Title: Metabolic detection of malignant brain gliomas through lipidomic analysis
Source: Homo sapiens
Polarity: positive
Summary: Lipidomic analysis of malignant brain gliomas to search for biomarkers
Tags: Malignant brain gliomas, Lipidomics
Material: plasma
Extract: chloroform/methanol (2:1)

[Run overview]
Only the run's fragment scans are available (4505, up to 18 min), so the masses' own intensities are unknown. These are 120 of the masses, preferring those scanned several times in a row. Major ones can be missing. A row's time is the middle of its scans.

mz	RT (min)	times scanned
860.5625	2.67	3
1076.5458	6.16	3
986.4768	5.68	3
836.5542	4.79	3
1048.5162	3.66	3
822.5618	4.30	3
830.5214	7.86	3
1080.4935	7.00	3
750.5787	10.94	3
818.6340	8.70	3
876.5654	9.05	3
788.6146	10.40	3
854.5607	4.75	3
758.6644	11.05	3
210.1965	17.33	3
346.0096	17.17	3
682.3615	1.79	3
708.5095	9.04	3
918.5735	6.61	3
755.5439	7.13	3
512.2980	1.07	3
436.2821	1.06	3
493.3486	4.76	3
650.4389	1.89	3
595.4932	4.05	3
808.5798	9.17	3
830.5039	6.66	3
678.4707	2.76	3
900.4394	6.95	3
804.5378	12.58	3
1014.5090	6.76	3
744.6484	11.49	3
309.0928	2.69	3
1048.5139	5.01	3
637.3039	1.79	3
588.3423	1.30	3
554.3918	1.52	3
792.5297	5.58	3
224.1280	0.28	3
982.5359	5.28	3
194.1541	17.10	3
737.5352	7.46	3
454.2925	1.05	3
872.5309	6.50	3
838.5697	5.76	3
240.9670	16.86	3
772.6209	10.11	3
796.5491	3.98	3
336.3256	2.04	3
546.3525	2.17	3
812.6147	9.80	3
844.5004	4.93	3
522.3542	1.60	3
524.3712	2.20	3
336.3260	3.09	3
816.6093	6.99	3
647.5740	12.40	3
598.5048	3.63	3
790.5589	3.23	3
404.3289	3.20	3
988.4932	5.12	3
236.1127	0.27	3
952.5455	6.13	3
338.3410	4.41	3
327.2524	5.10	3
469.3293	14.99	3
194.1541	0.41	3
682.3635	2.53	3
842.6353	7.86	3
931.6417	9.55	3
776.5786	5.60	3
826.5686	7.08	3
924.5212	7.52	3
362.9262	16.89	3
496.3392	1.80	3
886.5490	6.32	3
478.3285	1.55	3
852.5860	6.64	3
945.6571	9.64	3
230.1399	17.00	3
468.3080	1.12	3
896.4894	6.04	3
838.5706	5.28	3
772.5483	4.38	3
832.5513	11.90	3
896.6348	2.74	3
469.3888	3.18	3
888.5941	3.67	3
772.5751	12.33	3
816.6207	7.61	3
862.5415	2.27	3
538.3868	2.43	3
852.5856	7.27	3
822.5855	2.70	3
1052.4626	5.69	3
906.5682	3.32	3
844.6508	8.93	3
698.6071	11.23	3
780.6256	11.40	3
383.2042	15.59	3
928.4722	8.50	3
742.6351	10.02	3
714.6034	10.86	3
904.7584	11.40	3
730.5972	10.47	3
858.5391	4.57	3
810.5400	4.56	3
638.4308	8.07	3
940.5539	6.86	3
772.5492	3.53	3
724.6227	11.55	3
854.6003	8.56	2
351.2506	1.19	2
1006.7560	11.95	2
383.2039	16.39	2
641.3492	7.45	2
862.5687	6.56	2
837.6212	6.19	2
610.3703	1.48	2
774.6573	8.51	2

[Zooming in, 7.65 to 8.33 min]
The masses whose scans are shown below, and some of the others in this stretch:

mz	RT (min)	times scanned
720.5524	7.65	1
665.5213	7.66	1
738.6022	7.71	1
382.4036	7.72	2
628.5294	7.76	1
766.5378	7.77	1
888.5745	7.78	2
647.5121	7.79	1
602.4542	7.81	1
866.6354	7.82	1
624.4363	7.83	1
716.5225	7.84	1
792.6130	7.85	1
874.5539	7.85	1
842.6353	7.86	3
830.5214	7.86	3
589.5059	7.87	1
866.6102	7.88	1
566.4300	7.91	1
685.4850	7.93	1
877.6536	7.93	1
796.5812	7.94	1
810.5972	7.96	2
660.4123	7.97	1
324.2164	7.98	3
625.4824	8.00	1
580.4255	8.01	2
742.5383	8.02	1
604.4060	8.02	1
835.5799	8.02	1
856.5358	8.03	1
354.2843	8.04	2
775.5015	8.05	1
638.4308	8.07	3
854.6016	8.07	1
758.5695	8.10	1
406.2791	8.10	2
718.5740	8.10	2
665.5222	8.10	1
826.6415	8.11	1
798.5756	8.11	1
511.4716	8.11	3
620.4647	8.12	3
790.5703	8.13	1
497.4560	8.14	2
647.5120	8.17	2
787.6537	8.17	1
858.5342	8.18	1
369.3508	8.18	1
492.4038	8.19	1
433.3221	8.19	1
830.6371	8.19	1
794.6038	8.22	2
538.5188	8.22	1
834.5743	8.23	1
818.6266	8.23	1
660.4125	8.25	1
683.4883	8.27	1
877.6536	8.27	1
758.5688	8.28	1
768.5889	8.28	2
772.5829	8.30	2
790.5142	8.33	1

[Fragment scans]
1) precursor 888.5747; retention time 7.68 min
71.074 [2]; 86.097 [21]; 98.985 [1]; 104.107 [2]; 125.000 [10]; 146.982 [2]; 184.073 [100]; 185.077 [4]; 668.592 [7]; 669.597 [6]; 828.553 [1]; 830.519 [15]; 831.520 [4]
Likely the lipid PC 42:9;O2 (C50H82NO10P, [M+H]+).
Fragment ions:
  86.097: C5H12N+
  125.000: C2H6O4P+
  669.597: C48H77O+

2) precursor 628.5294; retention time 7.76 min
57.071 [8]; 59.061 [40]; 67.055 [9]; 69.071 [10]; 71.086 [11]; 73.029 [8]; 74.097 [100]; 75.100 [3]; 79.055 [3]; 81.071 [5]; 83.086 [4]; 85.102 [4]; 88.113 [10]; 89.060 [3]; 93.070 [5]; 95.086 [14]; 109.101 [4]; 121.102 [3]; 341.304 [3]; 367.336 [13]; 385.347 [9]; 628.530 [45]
Small ions: 95.086 C7H11+, 88.113 C5H14N+, 74.097 C4H12N+, 73.029 C3H5O2+, 71.086 C5H11+, 69.071 C5H9+, 67.055 C5H7+, 59.061 C2H7N2+, 57.071 C4H9+.

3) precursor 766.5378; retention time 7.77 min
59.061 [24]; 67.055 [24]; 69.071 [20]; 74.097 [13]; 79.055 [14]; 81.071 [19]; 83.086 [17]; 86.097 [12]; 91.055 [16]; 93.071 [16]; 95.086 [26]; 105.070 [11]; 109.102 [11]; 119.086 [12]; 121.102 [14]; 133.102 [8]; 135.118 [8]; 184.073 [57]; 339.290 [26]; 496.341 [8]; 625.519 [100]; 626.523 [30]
The ion is C43H77NO8P+. Likely class: Glycerophospholipids.
Fragment ions:
  67.055: C5H7+
  69.071: C5H9+
  74.097: C4H12N+
  79.055: C6H7+
  81.071: C6H9+
  83.086: C6H11+
  86.097: C5H12N+
  91.055: C7H7+
  93.071: C7H9+
  95.086: C7H11+
  105.070: C8H9+
  109.102: C8H13+
  119.086: C9H11+
  121.102: C9H13+
  133.102: C10H13+
  135.118: C10H15+
  339.290: C21H39O3+
  496.341: C24H51NO7P+

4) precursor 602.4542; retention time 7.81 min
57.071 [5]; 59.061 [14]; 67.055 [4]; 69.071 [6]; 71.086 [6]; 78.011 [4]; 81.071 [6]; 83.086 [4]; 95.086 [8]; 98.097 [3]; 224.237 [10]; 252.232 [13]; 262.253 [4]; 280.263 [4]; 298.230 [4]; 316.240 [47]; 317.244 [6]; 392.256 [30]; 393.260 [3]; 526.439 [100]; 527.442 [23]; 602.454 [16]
Small ions: 95.086 C7H11+, 81.071 C6H9+, 71.086 C5H11+, 69.071 C5H9+, 59.061 C2H7N2+, 57.071 C4H9+.

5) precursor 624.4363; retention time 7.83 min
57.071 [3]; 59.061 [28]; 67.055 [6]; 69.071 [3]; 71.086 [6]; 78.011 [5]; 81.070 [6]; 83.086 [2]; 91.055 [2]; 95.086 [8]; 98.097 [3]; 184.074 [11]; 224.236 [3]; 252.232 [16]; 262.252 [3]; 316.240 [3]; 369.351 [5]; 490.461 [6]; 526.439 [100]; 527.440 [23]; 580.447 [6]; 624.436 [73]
Small ions: 95.086 C7H11+, 81.070 C6H9+, 71.086 C5H11+, 67.055 C5H7+, 59.061 C2H7N2+.

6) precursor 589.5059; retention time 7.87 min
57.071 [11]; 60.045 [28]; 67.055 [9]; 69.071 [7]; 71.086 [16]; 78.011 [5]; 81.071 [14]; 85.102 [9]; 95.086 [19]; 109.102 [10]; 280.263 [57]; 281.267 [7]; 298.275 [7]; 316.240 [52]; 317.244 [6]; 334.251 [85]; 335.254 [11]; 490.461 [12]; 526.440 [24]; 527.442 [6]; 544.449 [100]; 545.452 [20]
Losses from the precursor: C2H7N to 544.449. Small ions: 109.102 C8H13+, 95.086 C7H11+, 85.102 C6H13+, 81.071 C6H9+, 71.086 C5H11+, 69.071 C5H9+, 67.055 C5H7+, 60.045 C2H6NO+, 57.071 C4H9+.

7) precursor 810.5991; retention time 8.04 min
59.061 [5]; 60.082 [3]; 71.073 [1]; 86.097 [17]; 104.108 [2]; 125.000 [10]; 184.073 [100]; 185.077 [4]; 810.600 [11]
Fragments are those of a phosphatidylcholine. Mass fits PC 38:4, C46H84NO8P, as [M+H]+. Only the total of carbons and double bonds is known.
Fragment ions:
  86.097: C5H12N+
  125.000: C2H6O4P+
  810.600: precursor

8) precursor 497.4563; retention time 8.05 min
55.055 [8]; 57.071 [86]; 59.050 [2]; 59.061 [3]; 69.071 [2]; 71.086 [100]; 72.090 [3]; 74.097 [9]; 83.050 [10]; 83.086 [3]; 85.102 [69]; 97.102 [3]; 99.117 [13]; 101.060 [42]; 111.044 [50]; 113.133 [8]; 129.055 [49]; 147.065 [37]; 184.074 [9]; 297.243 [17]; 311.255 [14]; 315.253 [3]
The ion is C31H61O4+. Likely class: Fatty Acyls.
Fragment ions:
  55.055: C4H7+
  57.071: C4H9+
  71.086: C5H11+
  83.050: C5H7O+
  85.102: C6H13+
  99.117: C7H15+
  101.060: C5H9O2+
  111.044: C6H7O2+
  113.133: C8H17+
  129.055: C6H9O3+
  147.065: C6H11O4+
  297.243: C18H33O3+

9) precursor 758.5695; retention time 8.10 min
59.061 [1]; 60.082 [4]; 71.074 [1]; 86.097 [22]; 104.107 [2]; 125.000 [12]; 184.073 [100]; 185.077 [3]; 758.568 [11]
phosphatidylcholine; PC 34:2; C42H80NO8P; [M+H]+. Only the total of carbons and double bonds is known.
Fragment ions:
  60.082: C3H10N+
  86.097: C5H12N+
  125.000: C2H6O4P+
  758.568: precursor

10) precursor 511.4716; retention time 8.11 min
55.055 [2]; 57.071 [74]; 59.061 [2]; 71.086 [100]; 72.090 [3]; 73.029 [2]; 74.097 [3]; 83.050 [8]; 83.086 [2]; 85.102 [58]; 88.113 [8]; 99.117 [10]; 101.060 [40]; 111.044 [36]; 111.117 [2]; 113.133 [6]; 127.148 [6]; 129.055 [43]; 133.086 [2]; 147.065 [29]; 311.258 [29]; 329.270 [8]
The ion is C32H63O4+. Likely class: Fatty Acyls.
Fragment ions:
  57.071: C4H9+
  71.086: C5H11+
  83.050: C5H7O+
  85.102: C6H13+
  99.117: C7H15+
  101.060: C5H9O2+
  111.044: C6H7O2+
  113.133: C8H17+
  127.148: C9H19+
  129.055: C6H9O3+
  147.065: C6H11O4+
  311.258: C19H35O3+
  329.270: C19H37O4+

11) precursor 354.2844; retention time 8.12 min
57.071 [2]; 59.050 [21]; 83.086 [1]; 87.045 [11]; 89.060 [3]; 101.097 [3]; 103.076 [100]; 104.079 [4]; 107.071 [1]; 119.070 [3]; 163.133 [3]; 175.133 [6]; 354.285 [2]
Ion C17H40NO6+, likely [M+NH4]+ of C17H36O6; structure open.
Fragment ions:
  59.050: C3H7O+
  87.045: C4H7O2+
  103.076: C5H11O2+
  175.133: C9H19O3+
  354.285: precursor
Ranked candidates for C17H36O6 [M+NH4]+:
  CCCCOCCOCCOCOCCOCCOCCCC, p=0.42
  other, p=0.58

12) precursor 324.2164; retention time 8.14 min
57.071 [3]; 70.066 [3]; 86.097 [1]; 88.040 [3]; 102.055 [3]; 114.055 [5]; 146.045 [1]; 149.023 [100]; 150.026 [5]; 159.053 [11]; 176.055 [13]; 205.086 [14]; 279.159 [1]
Ion C18H30NO4+, likely [M+NH4]+ of C18H26O4; structure open. Likely class: Benzene and substituted derivatives.
Fragment ions:
  149.023: C8H5O3+

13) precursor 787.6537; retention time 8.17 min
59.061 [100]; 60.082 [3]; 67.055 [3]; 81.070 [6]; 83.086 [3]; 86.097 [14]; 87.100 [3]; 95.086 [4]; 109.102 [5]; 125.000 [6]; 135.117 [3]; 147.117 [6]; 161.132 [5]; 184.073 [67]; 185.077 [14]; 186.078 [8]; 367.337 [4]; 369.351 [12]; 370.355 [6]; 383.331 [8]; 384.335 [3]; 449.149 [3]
Small ions: 147.117 C11H15+, 86.097 C5H12N+, 81.070 C6H9+, 59.061 C2H7N2+.

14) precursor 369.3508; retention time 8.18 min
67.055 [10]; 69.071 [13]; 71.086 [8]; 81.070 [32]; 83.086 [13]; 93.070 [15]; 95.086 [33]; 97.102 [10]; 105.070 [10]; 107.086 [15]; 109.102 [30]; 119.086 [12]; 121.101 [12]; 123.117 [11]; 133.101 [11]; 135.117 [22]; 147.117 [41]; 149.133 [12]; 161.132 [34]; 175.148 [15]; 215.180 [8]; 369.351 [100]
The ion is C27H45+. Likely class: Steroids and steroid derivatives.
Fragment ions:
  67.055: C5H7+
  69.071: C5H9+
  71.086: C5H11+
  81.070: C6H9+
  83.086: C6H11+
  93.070: C7H9+
  95.086: C7H11+
  97.102: C7H13+
  105.070: C8H9+
  107.086: C8H11+
  109.102: C8H13+
  119.086: C9H11+
  121.101: C9H13+
  123.117: C9H15+
  133.101: C10H13+
  135.117: C10H15+
  147.117: C11H15+
  149.133: C11H17+
  161.132: C12H17+
  175.148: C13H19+
  215.180: C16H23+
  369.351: precursor

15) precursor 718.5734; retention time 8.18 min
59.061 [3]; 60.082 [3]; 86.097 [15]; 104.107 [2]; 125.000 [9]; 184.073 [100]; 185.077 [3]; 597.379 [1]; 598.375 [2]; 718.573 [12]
Lipid: PC O-32:1 (C40H80NO7P, [M+H]+).
Fragment ions:
  86.097: C5H12N+
  125.000: C2H6O4P+
  718.573: precursor

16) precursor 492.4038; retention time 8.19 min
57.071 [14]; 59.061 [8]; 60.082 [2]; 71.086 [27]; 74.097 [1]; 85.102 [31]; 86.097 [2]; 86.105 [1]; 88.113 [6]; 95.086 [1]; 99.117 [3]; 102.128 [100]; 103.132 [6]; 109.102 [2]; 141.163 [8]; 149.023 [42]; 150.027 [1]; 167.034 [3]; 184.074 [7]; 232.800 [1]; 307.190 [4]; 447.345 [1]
The ion is C30H54NO4+. Likely class: Benzene and substituted derivatives.
Fragment ions:
  57.071: C4H9+
  71.086: C5H11+
  85.102: C6H13+
  141.163: C10H21+
  149.023: C8H5O3+
  307.190: C18H27O4+

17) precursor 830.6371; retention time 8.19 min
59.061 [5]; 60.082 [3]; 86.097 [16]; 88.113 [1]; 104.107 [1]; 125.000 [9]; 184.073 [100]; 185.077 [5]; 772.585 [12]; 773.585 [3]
Small ions: 86.097 C5H12N+, 59.061 C2H7N2+.

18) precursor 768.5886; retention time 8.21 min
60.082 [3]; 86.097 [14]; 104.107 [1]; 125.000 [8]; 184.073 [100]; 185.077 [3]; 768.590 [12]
Level 3: PC O-36:4 | C44H82NO7P | [M+H]+.
Fragment ions:
  86.097: C5H12N+
  125.000: C2H6O4P+
  768.590: precursor

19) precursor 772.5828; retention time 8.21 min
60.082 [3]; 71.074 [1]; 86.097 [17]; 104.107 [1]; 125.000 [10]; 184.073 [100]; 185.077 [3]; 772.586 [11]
The ion is C43H83NO8P+. Likely class: Glycerophospholipids.
Fragment ions:
  86.097: C5H12N+
  125.000: C2H6O4P+
  772.586: precursor

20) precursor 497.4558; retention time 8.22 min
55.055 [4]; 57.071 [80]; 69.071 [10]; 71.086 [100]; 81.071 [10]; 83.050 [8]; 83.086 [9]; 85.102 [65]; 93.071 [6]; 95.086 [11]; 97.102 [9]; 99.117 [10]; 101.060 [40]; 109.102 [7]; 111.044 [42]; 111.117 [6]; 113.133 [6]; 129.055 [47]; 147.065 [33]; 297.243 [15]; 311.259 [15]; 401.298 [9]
The ion is C31H61O4+. Likely class: Fatty Acyls.
Fragment ions:
  57.071: C4H9+
  69.071: C5H9+
  71.086: C5H11+
  81.071: C6H9+
  83.050: C5H7O+
  83.086: C6H11+
  85.102: C6H13+
  93.071: C7H9+
  95.086: C7H11+
  97.102: C7H13+
  99.117: C7H15+
  101.060: C5H9O2+
  109.102: C8H13+
  111.044: C6H7O2+
  111.117: C8H15+
  113.133: C8H17+
  129.055: C6H9O3+
  147.065: C6H11O4+
  297.243: C18H33O3+
  311.259: C19H35O3+

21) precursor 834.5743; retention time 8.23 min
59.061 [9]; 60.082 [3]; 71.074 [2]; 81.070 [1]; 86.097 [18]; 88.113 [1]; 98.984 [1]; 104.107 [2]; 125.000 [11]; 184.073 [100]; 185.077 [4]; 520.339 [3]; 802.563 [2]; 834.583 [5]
Small ions: 86.097 C5H12N+, 59.061 C2H7N2+.

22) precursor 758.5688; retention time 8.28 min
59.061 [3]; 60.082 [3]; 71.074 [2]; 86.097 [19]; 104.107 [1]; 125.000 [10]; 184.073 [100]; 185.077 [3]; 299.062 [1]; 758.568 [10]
Fragments are those of a phosphatidylcholine. Mass fits PC 34:2, C42H80NO8P, as [M+H]+.
Fragment ions:
  86.097: C5H12N+
  125.000: C2H6O4P+
  758.568: precursor

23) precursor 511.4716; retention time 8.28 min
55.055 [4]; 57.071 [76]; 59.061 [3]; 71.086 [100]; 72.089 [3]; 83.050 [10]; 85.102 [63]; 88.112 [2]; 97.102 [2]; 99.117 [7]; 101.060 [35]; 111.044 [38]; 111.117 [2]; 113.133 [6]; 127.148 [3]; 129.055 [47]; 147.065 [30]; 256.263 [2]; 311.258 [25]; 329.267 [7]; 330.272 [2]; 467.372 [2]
The ion is C32H63O4+. Likely class: Fatty Acyls.
Fragment ions:
  57.071: C4H9+
  71.086: C5H11+
  83.050: C5H7O+
  85.102: C6H13+
  99.117: C7H15+
  101.060: C5H9O2+
  111.044: C6H7O2+
  113.133: C8H17+
  129.055: C6H9O3+
  147.065: C6H11O4+
  311.258: C19H35O3+

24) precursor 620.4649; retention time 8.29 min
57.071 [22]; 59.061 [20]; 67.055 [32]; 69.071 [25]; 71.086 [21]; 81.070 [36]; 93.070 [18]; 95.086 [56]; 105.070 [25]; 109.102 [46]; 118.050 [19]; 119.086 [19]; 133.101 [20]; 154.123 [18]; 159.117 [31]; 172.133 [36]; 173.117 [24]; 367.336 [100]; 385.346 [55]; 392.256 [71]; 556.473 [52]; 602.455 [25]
Ion C33H67NO7P+; neutral C33H66NO7P, RDBE 2; structure open.
Fragment ions:
  57.071: C4H9+
  67.055: C5H7+
  69.071: C5H9+
  71.086: C5H11+
  81.070: C6H9+
  93.070: C7H9+
  95.086: C7H11+
  105.070: C8H9+
  109.102: C8H13+
  118.050: C4H8NO3+
  119.086: C9H11+
  133.101: C10H13+
  154.123: C9H16NO+
  159.117: C12H15+
  172.133: C9H18NO2+
  173.117: C9H17O3+
  392.256: C19H39NO5P+
  602.455: C33H65NO6P+ loss of H2O

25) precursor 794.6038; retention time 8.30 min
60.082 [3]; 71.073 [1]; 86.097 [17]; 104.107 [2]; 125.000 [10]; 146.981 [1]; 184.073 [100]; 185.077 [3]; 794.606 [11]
Level 3: PC O-38:5 | C46H84NO7P | [M+H]+. Only the total of carbons and double bonds is known.
Fragment ions:
  86.097: C5H12N+
  125.000: C2H6O4P+
  794.606: precursor

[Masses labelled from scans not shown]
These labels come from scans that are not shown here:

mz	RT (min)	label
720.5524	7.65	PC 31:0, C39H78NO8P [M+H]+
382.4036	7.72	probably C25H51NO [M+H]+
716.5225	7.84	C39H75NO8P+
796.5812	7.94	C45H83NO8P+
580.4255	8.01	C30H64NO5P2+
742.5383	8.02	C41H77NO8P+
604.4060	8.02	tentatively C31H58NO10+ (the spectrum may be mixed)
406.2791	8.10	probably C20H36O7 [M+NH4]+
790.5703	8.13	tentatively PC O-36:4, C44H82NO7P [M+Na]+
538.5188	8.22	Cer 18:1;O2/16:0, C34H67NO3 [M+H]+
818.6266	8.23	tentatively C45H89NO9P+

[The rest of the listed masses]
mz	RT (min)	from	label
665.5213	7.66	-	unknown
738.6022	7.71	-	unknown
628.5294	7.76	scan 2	unknown
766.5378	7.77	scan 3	C43H77NO8P+
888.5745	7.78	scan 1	likely PC 42:9;O2, C50H82NO10P [M+H]+
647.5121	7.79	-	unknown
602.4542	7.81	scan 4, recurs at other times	unknown (perhaps background, or a peak's tail)
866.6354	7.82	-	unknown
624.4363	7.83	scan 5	unknown
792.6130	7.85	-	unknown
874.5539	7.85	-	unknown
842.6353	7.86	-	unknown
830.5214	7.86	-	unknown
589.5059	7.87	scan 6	unknown
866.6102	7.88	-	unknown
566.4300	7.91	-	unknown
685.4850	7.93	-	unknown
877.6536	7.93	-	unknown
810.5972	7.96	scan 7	PC 38:4, C46H84NO8P [M+H]+
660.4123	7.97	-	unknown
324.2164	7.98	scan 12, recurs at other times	probably C18H26O4 [M+NH4]+ (perhaps background, or a peak's tail)
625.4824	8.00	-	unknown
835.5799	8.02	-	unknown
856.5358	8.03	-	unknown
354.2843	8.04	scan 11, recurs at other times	probably C17H36O6 [M+NH4]+ (perhaps background, or a peak's tail)
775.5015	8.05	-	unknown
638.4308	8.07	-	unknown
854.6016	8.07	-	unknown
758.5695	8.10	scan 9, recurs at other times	PC 34:2, C42H80NO8P [M+H]+ (perhaps background, or a peak's tail)
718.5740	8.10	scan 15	PC O-32:1, C40H80NO7P [M+H]+
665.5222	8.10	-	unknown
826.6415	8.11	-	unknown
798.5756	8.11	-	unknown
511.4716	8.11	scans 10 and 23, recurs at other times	C32H63O4+ (perhaps background, or a peak's tail)
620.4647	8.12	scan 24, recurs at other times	C33H67NO7P+ (perhaps background, or a peak's tail)
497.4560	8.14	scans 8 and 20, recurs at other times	C31H61O4+ (perhaps background, or a peak's tail)
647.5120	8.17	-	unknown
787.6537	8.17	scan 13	unknown
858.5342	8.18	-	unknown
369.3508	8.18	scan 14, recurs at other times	C27H45+ (perhaps background, or a peak's tail)
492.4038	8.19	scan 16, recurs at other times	C30H54NO4+ (perhaps background, or a peak's tail)
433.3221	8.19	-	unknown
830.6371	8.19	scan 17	unknown
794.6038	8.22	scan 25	PC O-38:5, C46H84NO7P [M+H]+
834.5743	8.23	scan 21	unknown
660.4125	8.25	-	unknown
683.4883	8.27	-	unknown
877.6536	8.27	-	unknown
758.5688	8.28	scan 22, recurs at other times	PC 34:2, C42H80NO8P [M+H]+ (perhaps background, or a peak's tail)
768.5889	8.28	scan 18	PC O-36:4, C44H82NO7P [M+H]+
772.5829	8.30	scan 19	C43H83NO8P+
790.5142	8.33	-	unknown